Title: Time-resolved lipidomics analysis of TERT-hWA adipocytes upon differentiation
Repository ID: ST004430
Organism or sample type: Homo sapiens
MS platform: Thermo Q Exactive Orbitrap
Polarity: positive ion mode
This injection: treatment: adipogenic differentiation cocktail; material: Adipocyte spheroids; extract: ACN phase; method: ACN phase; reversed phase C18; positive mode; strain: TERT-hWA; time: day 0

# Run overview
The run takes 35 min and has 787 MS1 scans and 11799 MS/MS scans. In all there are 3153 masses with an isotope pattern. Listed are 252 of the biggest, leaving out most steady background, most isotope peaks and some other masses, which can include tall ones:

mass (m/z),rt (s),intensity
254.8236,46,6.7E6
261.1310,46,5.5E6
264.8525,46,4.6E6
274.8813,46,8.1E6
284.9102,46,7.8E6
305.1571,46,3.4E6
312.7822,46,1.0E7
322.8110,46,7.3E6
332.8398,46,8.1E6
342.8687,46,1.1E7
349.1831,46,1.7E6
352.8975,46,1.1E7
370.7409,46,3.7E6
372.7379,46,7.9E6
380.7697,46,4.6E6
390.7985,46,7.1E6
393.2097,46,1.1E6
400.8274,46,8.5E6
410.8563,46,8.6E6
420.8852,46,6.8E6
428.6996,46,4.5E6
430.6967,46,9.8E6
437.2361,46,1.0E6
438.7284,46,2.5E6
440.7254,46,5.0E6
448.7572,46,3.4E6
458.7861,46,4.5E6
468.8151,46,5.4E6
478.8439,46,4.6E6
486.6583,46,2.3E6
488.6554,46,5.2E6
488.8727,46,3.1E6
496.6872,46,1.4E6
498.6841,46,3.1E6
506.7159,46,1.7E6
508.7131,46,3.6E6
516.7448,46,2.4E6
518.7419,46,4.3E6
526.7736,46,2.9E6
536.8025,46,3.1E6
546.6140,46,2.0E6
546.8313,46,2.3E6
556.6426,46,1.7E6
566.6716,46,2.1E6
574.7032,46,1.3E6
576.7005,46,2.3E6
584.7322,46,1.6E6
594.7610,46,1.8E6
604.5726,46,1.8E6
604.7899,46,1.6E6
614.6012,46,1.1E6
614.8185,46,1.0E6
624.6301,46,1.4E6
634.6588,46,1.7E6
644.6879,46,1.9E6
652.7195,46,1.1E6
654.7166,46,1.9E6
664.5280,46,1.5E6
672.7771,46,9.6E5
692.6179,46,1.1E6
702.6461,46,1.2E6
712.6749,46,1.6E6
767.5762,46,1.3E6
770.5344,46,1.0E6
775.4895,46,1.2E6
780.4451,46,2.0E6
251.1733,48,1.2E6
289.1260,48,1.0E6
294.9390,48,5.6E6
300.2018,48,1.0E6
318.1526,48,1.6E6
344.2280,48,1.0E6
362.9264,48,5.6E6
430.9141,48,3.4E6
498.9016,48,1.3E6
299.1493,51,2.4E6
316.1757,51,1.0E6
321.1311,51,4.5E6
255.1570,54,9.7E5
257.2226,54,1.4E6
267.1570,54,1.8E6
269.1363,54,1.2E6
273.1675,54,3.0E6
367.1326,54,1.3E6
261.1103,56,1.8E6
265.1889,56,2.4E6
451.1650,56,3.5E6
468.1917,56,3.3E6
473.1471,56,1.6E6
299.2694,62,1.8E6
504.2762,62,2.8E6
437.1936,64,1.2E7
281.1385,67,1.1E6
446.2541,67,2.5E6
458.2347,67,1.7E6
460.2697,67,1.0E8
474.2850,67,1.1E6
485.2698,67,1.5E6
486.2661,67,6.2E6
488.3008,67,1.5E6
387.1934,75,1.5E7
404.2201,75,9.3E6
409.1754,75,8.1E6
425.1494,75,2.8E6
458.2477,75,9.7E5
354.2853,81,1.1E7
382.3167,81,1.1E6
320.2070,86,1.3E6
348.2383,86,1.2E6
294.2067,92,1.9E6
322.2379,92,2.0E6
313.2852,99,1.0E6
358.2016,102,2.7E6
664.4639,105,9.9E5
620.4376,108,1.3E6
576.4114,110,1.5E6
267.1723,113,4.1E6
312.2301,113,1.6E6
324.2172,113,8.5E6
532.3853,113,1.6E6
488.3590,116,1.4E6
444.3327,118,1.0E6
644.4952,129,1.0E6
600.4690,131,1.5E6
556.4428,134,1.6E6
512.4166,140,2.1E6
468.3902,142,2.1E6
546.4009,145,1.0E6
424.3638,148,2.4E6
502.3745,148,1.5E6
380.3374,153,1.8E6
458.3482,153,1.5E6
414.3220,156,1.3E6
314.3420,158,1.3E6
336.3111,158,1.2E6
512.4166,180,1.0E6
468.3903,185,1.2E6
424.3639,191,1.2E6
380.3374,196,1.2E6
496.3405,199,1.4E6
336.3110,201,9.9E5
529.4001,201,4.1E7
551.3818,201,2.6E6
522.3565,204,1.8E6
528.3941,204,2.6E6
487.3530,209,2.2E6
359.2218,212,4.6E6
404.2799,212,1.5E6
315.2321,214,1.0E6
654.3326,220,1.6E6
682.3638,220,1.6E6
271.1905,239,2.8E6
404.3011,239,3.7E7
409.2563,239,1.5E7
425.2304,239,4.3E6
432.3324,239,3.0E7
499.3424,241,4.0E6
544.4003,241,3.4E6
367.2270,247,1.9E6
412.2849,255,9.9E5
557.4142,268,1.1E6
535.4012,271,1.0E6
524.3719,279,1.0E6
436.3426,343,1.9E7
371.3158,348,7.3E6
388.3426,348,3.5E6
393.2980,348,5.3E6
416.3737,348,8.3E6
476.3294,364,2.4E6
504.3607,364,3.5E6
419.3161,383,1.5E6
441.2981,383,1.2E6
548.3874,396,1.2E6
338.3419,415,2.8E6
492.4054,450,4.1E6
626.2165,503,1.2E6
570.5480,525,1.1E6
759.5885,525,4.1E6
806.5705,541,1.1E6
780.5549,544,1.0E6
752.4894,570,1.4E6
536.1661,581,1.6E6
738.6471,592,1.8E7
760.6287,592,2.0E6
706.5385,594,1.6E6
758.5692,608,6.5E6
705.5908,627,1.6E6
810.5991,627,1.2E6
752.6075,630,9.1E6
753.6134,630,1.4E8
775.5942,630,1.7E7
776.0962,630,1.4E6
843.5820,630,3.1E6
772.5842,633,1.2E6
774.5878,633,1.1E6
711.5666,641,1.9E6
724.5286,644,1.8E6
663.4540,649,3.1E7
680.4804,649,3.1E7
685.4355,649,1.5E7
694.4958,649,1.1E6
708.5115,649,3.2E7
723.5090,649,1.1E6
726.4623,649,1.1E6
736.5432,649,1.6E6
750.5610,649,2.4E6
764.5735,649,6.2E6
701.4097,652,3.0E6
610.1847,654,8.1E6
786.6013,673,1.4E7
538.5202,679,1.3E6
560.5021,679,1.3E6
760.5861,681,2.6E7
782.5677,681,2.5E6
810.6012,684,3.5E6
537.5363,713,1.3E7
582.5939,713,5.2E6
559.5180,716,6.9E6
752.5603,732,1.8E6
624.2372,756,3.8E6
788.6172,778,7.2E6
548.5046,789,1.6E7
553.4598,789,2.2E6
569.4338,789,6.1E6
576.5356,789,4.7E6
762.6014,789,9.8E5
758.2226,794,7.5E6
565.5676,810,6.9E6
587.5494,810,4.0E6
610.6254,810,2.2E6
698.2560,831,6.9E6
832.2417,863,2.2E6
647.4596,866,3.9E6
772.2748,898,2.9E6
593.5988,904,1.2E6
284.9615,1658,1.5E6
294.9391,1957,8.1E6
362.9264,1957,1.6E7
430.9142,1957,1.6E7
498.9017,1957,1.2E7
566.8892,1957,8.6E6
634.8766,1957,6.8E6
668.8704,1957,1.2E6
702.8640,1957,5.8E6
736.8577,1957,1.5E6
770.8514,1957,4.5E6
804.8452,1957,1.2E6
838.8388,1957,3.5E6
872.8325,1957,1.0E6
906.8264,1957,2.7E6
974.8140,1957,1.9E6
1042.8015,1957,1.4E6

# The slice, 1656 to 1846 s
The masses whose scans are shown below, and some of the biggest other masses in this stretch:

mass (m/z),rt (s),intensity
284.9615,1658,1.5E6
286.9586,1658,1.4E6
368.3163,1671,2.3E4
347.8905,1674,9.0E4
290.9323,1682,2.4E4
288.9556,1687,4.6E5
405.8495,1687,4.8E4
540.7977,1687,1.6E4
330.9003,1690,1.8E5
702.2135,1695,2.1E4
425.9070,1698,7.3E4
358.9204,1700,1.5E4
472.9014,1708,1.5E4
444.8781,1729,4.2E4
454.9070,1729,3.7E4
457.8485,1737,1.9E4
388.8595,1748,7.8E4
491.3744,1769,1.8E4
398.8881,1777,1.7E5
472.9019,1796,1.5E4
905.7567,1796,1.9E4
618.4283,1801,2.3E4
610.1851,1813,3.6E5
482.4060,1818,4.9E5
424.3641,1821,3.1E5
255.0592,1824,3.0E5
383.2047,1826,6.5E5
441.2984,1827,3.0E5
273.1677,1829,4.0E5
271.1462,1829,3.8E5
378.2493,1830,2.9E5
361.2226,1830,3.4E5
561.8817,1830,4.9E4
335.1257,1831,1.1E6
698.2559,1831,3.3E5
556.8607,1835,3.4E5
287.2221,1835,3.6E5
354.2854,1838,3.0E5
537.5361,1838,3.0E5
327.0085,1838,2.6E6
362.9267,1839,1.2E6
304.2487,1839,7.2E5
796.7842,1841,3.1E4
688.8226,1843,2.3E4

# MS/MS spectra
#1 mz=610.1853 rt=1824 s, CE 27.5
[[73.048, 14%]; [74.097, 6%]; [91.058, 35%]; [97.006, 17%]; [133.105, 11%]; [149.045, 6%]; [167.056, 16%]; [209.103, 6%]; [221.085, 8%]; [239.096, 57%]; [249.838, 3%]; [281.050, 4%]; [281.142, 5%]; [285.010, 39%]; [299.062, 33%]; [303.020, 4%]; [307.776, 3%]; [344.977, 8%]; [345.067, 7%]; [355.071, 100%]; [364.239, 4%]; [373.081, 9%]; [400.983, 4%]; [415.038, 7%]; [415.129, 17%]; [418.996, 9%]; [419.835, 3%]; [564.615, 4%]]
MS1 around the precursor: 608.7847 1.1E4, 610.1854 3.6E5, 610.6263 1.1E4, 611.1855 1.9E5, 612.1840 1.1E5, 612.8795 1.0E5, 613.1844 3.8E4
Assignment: Likely siloxane background ion.

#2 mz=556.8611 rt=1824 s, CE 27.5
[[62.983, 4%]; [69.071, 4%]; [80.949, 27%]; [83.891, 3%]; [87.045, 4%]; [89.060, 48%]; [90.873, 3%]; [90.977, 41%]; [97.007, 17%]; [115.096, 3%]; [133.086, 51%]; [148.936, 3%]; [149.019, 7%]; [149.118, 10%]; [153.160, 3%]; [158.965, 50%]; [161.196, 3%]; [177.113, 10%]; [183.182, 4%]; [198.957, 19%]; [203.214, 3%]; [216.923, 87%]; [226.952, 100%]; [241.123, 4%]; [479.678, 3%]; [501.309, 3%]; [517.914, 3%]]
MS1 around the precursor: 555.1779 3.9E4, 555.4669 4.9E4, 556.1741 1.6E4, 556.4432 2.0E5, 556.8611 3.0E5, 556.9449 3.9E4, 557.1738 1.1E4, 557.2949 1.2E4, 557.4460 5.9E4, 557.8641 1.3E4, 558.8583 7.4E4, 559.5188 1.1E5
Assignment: Likely inorganic or metal-containing ion.

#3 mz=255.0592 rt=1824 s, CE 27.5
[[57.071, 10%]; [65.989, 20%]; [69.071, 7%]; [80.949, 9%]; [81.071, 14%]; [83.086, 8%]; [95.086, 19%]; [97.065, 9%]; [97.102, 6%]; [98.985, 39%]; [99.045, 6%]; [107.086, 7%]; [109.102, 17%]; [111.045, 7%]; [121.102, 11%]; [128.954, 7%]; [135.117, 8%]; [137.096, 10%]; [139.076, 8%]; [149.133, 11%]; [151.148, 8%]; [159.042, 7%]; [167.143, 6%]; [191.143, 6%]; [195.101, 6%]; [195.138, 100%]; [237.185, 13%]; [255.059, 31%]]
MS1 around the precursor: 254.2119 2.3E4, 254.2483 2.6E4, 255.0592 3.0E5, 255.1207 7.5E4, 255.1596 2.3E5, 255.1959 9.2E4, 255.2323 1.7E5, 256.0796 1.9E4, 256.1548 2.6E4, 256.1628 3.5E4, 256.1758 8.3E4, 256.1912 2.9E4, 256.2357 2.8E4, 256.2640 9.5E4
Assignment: Low-mass fragments fit 99.045 C5H7O2+. No formula scored well. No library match. The spectrum may be mixed.

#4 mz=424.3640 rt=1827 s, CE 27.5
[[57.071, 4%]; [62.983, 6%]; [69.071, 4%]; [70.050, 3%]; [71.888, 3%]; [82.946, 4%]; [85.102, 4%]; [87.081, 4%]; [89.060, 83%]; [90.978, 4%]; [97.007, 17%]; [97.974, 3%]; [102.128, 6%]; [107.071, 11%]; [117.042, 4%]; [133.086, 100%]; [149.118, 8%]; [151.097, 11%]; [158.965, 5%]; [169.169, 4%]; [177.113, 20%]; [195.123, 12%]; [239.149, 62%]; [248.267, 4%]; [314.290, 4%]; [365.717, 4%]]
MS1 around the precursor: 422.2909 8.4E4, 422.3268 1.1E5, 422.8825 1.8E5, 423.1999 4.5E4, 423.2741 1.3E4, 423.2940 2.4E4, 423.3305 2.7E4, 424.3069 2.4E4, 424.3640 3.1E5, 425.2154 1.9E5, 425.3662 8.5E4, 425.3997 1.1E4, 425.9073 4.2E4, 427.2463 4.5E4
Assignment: [M+NH4]+ of C22H46O6; probably Laureth-5, CCCCCCCCCCCCOCCOCCOCCOCCOCCO or a near isomer. Likely class: Organooxygen compounds.
Peaks:
  87.081 C5H11O+
  107.071 C4H11O3+
  149.118 C7H17O3+
  151.097 C6H15O4+
  195.123 C8H19O5+
  239.149 C10H23O6+ (C12H27N lost)
Ranked candidates for C22H46O6 [M+NH4]+:
  Laureth-5, CCCCCCCCCCCCOCCOCCOCCOCCOCCO, p=47%
  CCCCCCCCCCC(C)OCCOCCOCCOCCOCCO, p=17%
  CCCCCCCCCC(CC)OCCOCCOCCOCCOCCO, p=9%
  CCCCCCCC(CCCC)OCCOCCOCCOCCOCCO, p=4%
  not listed, p=23%

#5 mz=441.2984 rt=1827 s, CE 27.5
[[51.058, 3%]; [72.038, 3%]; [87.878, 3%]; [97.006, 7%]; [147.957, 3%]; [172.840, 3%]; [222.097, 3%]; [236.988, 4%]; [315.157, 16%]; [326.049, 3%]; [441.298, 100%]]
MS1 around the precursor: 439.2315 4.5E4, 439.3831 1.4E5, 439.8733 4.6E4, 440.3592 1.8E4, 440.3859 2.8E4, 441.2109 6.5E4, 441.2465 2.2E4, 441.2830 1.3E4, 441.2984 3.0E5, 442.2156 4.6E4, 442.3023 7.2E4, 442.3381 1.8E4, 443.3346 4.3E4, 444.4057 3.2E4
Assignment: Best ion formula, uncertain: C26H42NaO4+. This scan alone may not settle the call.

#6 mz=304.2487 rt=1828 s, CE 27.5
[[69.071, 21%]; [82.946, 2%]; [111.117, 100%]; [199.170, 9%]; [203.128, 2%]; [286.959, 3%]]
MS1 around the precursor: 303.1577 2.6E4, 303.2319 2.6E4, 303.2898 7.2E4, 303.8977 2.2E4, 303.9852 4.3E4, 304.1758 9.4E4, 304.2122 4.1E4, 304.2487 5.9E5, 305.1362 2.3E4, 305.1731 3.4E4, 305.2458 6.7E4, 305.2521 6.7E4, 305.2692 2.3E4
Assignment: [M+NH4]+ of C16H30O4, probably 2,2,4-Trimethyl-1,3-pentadienol diisobutyrate, CC(C)C(=O)OCC(C)(C)C(OC(=O)C(C)C)C(C)C. Likely class: Carboxylic acids and derivatives.
Peaks:
  69.071 C5H9+
  111.117 C8H15+ (C8H19NO4 lost)
  199.170 C12H23O2+ (C4H11NO2 lost)
Ranked candidates for C16H30O4 [M+NH4]+:
  2,2,4-Trimethyl-1,3-pentadienol diisobutyrate, CC(C)C(=O)OCC(C)(C)C(OC(=O)C(C)C)C(C)C, p=88%
  (3-butanoyloxy-2,2,4-trimethylpentyl) butanoate, CCCC(=O)OCC(C)(C)C(OC(=O)CCC)C(C)C, p=4%
  not listed, p=8%

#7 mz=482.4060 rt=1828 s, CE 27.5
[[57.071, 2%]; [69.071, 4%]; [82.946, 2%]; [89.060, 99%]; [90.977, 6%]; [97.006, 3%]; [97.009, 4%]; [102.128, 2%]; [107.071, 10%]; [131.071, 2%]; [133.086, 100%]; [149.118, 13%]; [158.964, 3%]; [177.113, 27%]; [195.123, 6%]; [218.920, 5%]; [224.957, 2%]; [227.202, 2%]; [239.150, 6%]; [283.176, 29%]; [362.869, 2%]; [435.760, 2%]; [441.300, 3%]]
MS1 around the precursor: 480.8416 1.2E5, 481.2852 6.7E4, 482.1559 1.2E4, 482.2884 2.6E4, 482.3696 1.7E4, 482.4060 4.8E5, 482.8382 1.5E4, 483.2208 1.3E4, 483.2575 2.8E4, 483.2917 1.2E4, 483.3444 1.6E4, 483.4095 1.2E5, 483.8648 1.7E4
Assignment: Likely formula C25H52O7 ([M+NH4]+, ion C25H56NO7+). Likely class: Organooxygen compounds.
Peaks:
  107.071 C4H11O3+
  149.118 C7H17O3+
  195.123 C8H19O5+
  239.150 C10H23O6+
  283.176 C12H27O7+ (C13H29N lost)
Ranked candidates for C25H52O7 [M+NH4]+:
  CCCCCCCCCCCCCOCCOCCOCCOCCOCCOCCO, p=27%
  CCCCCCCCCCCC(C)OCCOCCOCCOCCOCCOCCO (in silico), p=8%
  not listed, p=65%

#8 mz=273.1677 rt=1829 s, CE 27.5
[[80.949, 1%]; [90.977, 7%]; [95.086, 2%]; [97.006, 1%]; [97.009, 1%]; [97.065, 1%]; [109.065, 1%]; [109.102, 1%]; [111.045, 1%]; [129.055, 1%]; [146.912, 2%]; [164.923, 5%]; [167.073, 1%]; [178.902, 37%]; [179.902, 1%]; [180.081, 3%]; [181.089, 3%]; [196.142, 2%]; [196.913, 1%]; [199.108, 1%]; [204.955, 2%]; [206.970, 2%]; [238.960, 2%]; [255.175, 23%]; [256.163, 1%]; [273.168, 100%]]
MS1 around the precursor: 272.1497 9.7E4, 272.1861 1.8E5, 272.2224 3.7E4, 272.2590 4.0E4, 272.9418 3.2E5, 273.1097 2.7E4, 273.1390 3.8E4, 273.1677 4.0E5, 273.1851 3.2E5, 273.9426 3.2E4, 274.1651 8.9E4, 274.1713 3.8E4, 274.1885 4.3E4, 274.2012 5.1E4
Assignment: The ion is C12H26NaO5+. This ion alone may not settle the call. The spectrum may be mixed.

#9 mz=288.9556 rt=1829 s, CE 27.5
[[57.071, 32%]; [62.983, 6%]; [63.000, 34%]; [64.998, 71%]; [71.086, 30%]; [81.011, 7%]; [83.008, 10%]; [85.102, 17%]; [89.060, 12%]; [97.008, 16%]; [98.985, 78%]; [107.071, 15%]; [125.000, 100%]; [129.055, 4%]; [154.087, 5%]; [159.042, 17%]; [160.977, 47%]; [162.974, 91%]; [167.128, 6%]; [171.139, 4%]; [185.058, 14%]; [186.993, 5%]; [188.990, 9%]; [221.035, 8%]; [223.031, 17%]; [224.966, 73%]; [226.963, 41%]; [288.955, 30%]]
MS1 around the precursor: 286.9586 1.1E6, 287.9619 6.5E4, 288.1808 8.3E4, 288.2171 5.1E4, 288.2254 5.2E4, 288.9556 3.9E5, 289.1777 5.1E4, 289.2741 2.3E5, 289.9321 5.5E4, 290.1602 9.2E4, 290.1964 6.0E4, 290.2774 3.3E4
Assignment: No formula scored well. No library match. The spectrum may be mixed.

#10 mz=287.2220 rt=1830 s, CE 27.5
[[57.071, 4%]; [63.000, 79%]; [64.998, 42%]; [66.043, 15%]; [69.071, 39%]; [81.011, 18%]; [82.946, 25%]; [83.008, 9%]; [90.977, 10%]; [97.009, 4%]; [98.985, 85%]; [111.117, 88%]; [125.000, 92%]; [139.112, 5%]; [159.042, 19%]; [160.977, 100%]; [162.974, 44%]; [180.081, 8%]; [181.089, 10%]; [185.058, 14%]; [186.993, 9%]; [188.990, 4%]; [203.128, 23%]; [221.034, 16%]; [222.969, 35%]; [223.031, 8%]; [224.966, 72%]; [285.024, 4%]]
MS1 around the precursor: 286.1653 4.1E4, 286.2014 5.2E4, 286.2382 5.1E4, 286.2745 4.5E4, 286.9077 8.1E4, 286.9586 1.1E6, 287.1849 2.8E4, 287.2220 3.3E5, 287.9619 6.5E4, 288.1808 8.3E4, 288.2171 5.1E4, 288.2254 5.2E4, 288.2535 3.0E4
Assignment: Likely formula C16H30O4 ([M+H]+, ion C16H31O4+). Some main peaks are unassigned, so the spectrum may be mixed. The spectrum may be mixed.

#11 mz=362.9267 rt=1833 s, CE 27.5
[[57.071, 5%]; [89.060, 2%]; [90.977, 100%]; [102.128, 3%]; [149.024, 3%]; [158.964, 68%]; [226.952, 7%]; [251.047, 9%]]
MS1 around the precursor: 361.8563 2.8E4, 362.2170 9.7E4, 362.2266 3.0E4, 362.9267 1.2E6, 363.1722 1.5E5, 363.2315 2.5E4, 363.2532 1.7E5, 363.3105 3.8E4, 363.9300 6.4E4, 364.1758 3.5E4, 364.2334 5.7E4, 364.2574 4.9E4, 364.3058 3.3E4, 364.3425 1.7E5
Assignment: Likely salt cluster ion.

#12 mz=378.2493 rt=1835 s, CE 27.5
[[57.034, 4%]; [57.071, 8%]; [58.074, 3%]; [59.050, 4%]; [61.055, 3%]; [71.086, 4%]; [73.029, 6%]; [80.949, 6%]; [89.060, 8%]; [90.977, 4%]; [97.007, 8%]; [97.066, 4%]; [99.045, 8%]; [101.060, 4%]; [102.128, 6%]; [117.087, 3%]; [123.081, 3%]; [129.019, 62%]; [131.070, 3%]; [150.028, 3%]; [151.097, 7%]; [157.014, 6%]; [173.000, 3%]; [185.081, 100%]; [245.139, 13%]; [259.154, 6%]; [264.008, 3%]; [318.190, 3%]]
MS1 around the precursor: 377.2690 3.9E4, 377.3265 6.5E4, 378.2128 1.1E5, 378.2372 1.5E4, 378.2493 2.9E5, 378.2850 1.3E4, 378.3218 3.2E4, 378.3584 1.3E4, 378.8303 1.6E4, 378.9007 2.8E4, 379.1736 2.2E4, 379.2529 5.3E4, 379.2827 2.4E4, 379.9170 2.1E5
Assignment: [M+NH4]+ of C18H32O7, probably Tributyl citrate, CCCCOC(=O)CC(O)(CC(=O)OCCCC)C(=O)OCCCC. Likely class: Carboxylic acids and derivatives.
Peaks:
  57.071 C4H9+ (*CCCC)
  59.050 C3H7O+
  71.086 C5H11+
  73.029 C3H5O2+
  89.060 C4H9O2+
  99.045 C5H7O2+
  129.019 C5H5O4+
  151.097 C6H15O4+
  157.014 C6H5O5+
  185.081 C9H13O4+
  245.139 C12H21O5+ (*C(O)(CC(=O)OCCCC)C(=O)OCCCC)
  259.154 C13H23O5+ (C5H13NO2 lost)
Ranked candidates for C18H32O7 [M+NH4]+:
  Tributyl citrate, CCCCOC(=O)CC(O)(CC(=O)OCCCC)C(=O)OCCCC, p=78%
  tris(2-methylpropyl) 2-hydroxypropane-1,2,3-tricarboxylate, CC(C)COC(=O)CC(O)(CC(=O)OCC(C)C)C(=O)OCC(C)C, p=5%
  not listed, p=17%

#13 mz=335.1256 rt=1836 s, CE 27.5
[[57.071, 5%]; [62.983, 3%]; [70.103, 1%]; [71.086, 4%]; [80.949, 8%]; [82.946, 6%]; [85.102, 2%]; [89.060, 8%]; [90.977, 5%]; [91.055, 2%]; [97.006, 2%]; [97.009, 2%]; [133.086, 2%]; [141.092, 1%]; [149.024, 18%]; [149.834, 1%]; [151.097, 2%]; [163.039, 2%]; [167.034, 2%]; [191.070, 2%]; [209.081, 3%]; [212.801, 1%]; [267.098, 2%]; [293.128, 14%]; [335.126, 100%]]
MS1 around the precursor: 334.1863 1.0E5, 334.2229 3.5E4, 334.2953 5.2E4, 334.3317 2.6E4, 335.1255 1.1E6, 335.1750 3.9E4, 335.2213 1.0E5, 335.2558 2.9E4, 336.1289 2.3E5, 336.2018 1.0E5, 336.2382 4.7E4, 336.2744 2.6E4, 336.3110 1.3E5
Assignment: The ion is C19H20NaO4+. This ion alone may not settle the call.

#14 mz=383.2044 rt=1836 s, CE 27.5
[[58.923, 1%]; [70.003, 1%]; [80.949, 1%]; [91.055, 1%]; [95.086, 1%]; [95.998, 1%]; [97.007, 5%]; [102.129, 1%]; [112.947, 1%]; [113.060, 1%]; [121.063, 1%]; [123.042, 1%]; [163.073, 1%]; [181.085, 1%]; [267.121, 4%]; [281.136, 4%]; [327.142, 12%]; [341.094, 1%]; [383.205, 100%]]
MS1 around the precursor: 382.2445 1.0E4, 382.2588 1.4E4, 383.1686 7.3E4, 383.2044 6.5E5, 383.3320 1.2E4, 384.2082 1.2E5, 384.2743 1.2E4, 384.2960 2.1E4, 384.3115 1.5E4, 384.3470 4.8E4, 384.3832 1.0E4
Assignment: [M+Na]+ of C18H32O7, probably Tributyl citrate, CCCCOC(=O)CC(O)(CC(=O)OCCCC)C(=O)OCCCC. Likely class: Carboxylic acids and derivatives.
Peaks:
  91.055 C7H7+
  95.086 C7H11+
  113.060 C6H9O2+
  121.063 C6H10NaO+
  123.042 C5H8NaO2+
  163.073 C8H12NaO2+
  181.085 C8H14NaO3+
  267.121 C12H20NaO5+ (C6H12O2 lost)
  281.136 C13H22NaO5+ (C5H10O2 lost)
  327.142 C14H24NaO7+ (C4H8 lost)
  383.205 C18H32NaO7+ precursor
Ranked candidates for C18H32O7 [M+Na]+:
  Tributyl citrate, CCCCOC(=O)CC(O)(CC(=O)OCCCC)C(=O)OCCCC, p=84%
  tris(2-methylpropyl) 2-hydroxypropane-1,2,3-tricarboxylate, CC(C)COC(=O)CC(O)(CC(=O)OCC(C)C)C(=O)OCC(C)C, p=5%
  not listed, p=11%

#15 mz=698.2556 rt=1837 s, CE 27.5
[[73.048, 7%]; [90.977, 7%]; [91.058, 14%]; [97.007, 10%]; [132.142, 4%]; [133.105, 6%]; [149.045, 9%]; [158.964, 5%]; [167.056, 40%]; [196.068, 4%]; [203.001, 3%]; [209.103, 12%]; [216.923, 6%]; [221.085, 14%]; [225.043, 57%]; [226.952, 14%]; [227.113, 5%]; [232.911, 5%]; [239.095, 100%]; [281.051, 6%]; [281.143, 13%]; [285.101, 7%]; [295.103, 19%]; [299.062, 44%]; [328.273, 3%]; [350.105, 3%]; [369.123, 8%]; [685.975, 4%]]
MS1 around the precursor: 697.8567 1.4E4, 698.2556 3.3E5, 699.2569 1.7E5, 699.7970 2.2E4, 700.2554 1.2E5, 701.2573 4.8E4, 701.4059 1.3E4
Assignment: Likely siloxane background ion.

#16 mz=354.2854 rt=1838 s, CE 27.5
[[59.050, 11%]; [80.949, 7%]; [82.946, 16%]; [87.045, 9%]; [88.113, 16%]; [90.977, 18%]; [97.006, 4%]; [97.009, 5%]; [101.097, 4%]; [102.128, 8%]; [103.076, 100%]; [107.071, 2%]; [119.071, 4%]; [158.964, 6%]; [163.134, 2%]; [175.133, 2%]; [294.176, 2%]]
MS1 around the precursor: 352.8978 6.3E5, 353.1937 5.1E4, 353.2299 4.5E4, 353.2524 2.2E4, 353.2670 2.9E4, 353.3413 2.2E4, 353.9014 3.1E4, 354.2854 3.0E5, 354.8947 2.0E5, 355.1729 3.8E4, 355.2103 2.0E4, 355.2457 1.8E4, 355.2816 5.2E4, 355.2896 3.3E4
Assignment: [M+NH4]+ of C17H36O6; best candidate, uncertain: CCCCOCCOCCOCOCCOCCOCCCC.
Peaks:
  59.050 C3H7O+
  87.045 C4H7O2+
  101.097 C6H13O+
  103.076 C5H11O2+
  119.071 C5H11O3+
Ranked candidates for C17H36O6 [M+NH4]+:
  CCCCOCCOCCOCOCCOCCOCCCC, p=61%
  not listed, p=39%

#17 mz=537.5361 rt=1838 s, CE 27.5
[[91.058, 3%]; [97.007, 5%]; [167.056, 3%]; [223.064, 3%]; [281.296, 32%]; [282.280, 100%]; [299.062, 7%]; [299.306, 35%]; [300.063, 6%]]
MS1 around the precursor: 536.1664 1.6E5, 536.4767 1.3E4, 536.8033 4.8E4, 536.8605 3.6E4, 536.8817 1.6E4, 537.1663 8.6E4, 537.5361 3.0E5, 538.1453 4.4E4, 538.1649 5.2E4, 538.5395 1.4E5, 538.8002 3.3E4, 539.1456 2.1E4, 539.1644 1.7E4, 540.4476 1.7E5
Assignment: [M+H]+ of C34H68N2O2; probably N-[2-(hexadecanoylamino)ethyl]hexadecanamide, CCCCCCCCCCCCCCCC(=O)NCCNC(=O)CCCCCCCCCCCCCCC or a near isomer. Likely class: Fatty Acyls.
Peaks:
  281.296 C18H37N2+
  282.280 C18H36NO+
  299.306 C18H39N2O+

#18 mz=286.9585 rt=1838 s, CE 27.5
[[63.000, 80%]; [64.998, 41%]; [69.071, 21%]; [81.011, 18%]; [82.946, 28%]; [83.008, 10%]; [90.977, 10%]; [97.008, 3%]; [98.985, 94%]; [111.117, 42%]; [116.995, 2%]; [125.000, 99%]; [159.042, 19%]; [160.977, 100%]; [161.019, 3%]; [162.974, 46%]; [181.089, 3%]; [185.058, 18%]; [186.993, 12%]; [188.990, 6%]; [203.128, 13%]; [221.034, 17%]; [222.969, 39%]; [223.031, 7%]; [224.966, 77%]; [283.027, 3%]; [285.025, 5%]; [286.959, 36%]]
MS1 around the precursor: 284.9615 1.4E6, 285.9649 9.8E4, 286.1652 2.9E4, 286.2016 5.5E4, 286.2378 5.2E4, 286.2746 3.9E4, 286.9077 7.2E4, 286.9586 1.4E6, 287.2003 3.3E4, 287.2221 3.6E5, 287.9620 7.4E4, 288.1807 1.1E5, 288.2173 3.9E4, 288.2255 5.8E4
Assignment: [M+H]+ of C6H12Cl3O4P: Tris(2-chloroethyl) phosphate, O=P(OCCCl)(OCCCl)OCCCl. What was isolated is the M+2 isotope of that ion.

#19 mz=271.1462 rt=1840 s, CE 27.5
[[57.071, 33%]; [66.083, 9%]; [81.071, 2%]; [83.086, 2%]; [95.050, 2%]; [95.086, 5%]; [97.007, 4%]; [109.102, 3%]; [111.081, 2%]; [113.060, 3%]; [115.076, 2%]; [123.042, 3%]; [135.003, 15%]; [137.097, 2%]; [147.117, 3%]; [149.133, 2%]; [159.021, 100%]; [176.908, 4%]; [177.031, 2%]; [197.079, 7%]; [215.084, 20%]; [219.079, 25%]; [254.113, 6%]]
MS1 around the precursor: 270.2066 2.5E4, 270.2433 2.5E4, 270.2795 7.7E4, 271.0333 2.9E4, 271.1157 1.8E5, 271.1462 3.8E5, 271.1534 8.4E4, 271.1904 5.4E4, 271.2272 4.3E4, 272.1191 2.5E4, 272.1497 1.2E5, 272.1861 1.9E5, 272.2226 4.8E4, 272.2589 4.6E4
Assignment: Likely formula C14H23O3P ([M+H]+, ion C14H24O3P+). Likely class: Benzene and substituted derivatives. This scan alone may not settle the call. The spectrum may be mixed.
Peaks:
  57.071 C4H9+
  95.086 C7H11+ (C7H13O3P lost)
  159.021 C6H8O3P+ (C8H16 lost)
  215.084 C10H16O3P+ (C4H8 lost)
Ranked candidates for C14H23O3P [M+H]+:
  (2,4-ditert-butylphenyl) dihydrogen phosphite, CC(C)(C)c1ccc(OP(O)O)c(C(C)(C)C)c1, p=29%
  not listed, p=71%

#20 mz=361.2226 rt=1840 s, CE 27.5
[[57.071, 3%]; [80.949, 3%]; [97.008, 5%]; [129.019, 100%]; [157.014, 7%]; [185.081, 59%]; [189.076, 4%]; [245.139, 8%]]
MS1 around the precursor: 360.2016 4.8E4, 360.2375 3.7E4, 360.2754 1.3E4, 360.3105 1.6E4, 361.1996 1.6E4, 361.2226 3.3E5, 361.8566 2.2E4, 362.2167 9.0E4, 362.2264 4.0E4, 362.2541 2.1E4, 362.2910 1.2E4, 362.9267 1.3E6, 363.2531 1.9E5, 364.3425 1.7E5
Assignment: [M+H]+ of C18H32O7, probably Tributyl citrate, CCCCOC(=O)CC(O)(CC(=O)OCCCC)C(=O)OCCCC. Likely class: Carboxylic acids and derivatives.
Peaks:
  129.019 C5H5O4+
  157.014 C6H5O5+
  185.081 C9H13O4+ (C9H20O3 lost)
  245.139 C12H21O5+ (*C(O)(CC(=O)OCCCC)C(=O)OCCCC)
Ranked candidates for C18H32O7 [M+H]+:
  Tributyl citrate, CCCCOC(=O)CC(O)(CC(=O)OCCCC)C(=O)OCCCC, p=82%
  tris(2-methylpropyl) 2-hydroxypropane-1,2,3-tricarboxylate, CC(C)COC(=O)CC(O)(CC(=O)OCC(C)C)C(=O)OCC(C)C, p=5%
  not listed, p=13%

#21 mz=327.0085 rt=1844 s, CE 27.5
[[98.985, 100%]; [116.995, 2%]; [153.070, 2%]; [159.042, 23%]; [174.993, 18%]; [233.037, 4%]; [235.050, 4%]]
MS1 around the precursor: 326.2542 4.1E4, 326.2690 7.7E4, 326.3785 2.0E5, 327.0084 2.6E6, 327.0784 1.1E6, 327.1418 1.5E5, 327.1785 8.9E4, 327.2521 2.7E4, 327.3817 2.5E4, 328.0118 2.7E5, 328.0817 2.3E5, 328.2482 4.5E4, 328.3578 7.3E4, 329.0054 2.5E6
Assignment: Best ion formula, uncertain: C9H19Cl3O4P+.

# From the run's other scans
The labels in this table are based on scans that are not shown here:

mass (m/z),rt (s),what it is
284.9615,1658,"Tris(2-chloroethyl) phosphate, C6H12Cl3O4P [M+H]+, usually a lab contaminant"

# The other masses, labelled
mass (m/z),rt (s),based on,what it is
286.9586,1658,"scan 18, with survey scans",probably an isotope peak of 284.9615
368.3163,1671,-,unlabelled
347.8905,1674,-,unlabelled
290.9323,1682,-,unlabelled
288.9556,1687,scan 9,unlabelled
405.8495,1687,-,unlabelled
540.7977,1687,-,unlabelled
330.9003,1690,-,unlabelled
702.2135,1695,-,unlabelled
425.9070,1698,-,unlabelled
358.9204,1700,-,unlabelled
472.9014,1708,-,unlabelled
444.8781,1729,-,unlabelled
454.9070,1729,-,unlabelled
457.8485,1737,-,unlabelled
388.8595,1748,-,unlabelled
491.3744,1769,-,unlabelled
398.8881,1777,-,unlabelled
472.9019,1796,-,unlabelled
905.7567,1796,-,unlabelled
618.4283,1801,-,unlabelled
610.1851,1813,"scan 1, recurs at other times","probably a siloxane background ion (perhaps background, or a peak's tail)"
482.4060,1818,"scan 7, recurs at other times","probably C25H52O7 [M+NH4]+ (perhaps background, or a peak's tail)"
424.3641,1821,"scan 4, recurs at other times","likely Laureth-5 or an isomer, C22H46O6 [M+NH4]+, usually a lab contaminant (perhaps background, or a peak's tail)"
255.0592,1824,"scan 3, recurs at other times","unlabelled (perhaps background, or a peak's tail)"
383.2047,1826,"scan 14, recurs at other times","likely Tributyl citrate, C18H32O7 [M+Na]+, usually a lab contaminant (perhaps background, or a peak's tail)"
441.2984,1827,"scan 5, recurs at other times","tentatively C26H42NaO4+ (perhaps background, or a peak's tail)"
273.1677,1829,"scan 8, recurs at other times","probably C12H26NaO5+ (the spectrum may be mixed) (perhaps background, or a peak's tail)"
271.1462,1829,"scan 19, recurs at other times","probably C14H23O3P [M+H]+ (the spectrum may be mixed) (perhaps background, or a peak's tail)"
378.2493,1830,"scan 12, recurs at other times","likely Tributyl citrate, C18H32O7 [M+NH4]+, usually a lab contaminant (perhaps background, or a peak's tail)"
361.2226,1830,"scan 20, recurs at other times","likely Tributyl citrate, C18H32O7 [M+H]+, usually a lab contaminant (perhaps background, or a peak's tail)"
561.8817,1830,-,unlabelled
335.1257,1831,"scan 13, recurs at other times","probably C19H20NaO4+ (perhaps background, or a peak's tail)"
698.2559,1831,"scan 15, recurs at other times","probably a siloxane background ion (perhaps background, or a peak's tail)"
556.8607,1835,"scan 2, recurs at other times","probably an inorganic or metal-containing ion (perhaps background, or a peak's tail)"
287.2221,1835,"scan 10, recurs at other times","probably C16H30O4 [M+H]+ (the spectrum may be mixed) (perhaps background, or a peak's tail)"
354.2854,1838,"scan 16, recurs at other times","tentatively CCCCOCCOCCOCOCCOCCOCCCC, C17H36O6 [M+NH4]+, usually a lab contaminant (perhaps background, or a peak's tail)"
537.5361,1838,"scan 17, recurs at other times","likely N-[2-(hexadecanoylamino)ethyl]hexadecanamide or an isomer, C34H68N2O2 [M+H]+, usually a lab contaminant (perhaps background, or a peak's tail)"
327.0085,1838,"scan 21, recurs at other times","tentatively C9H19Cl3O4P+ (perhaps background, or a peak's tail)"
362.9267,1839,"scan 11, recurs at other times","probably a salt cluster ion (perhaps background, or a peak's tail)"
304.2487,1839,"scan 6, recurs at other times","likely 2,2,4-Trimethyl-1,3-pentadienol diisobutyrate, C16H30O4 [M+NH4]+, usually a lab contaminant (perhaps background, or a peak's tail)"
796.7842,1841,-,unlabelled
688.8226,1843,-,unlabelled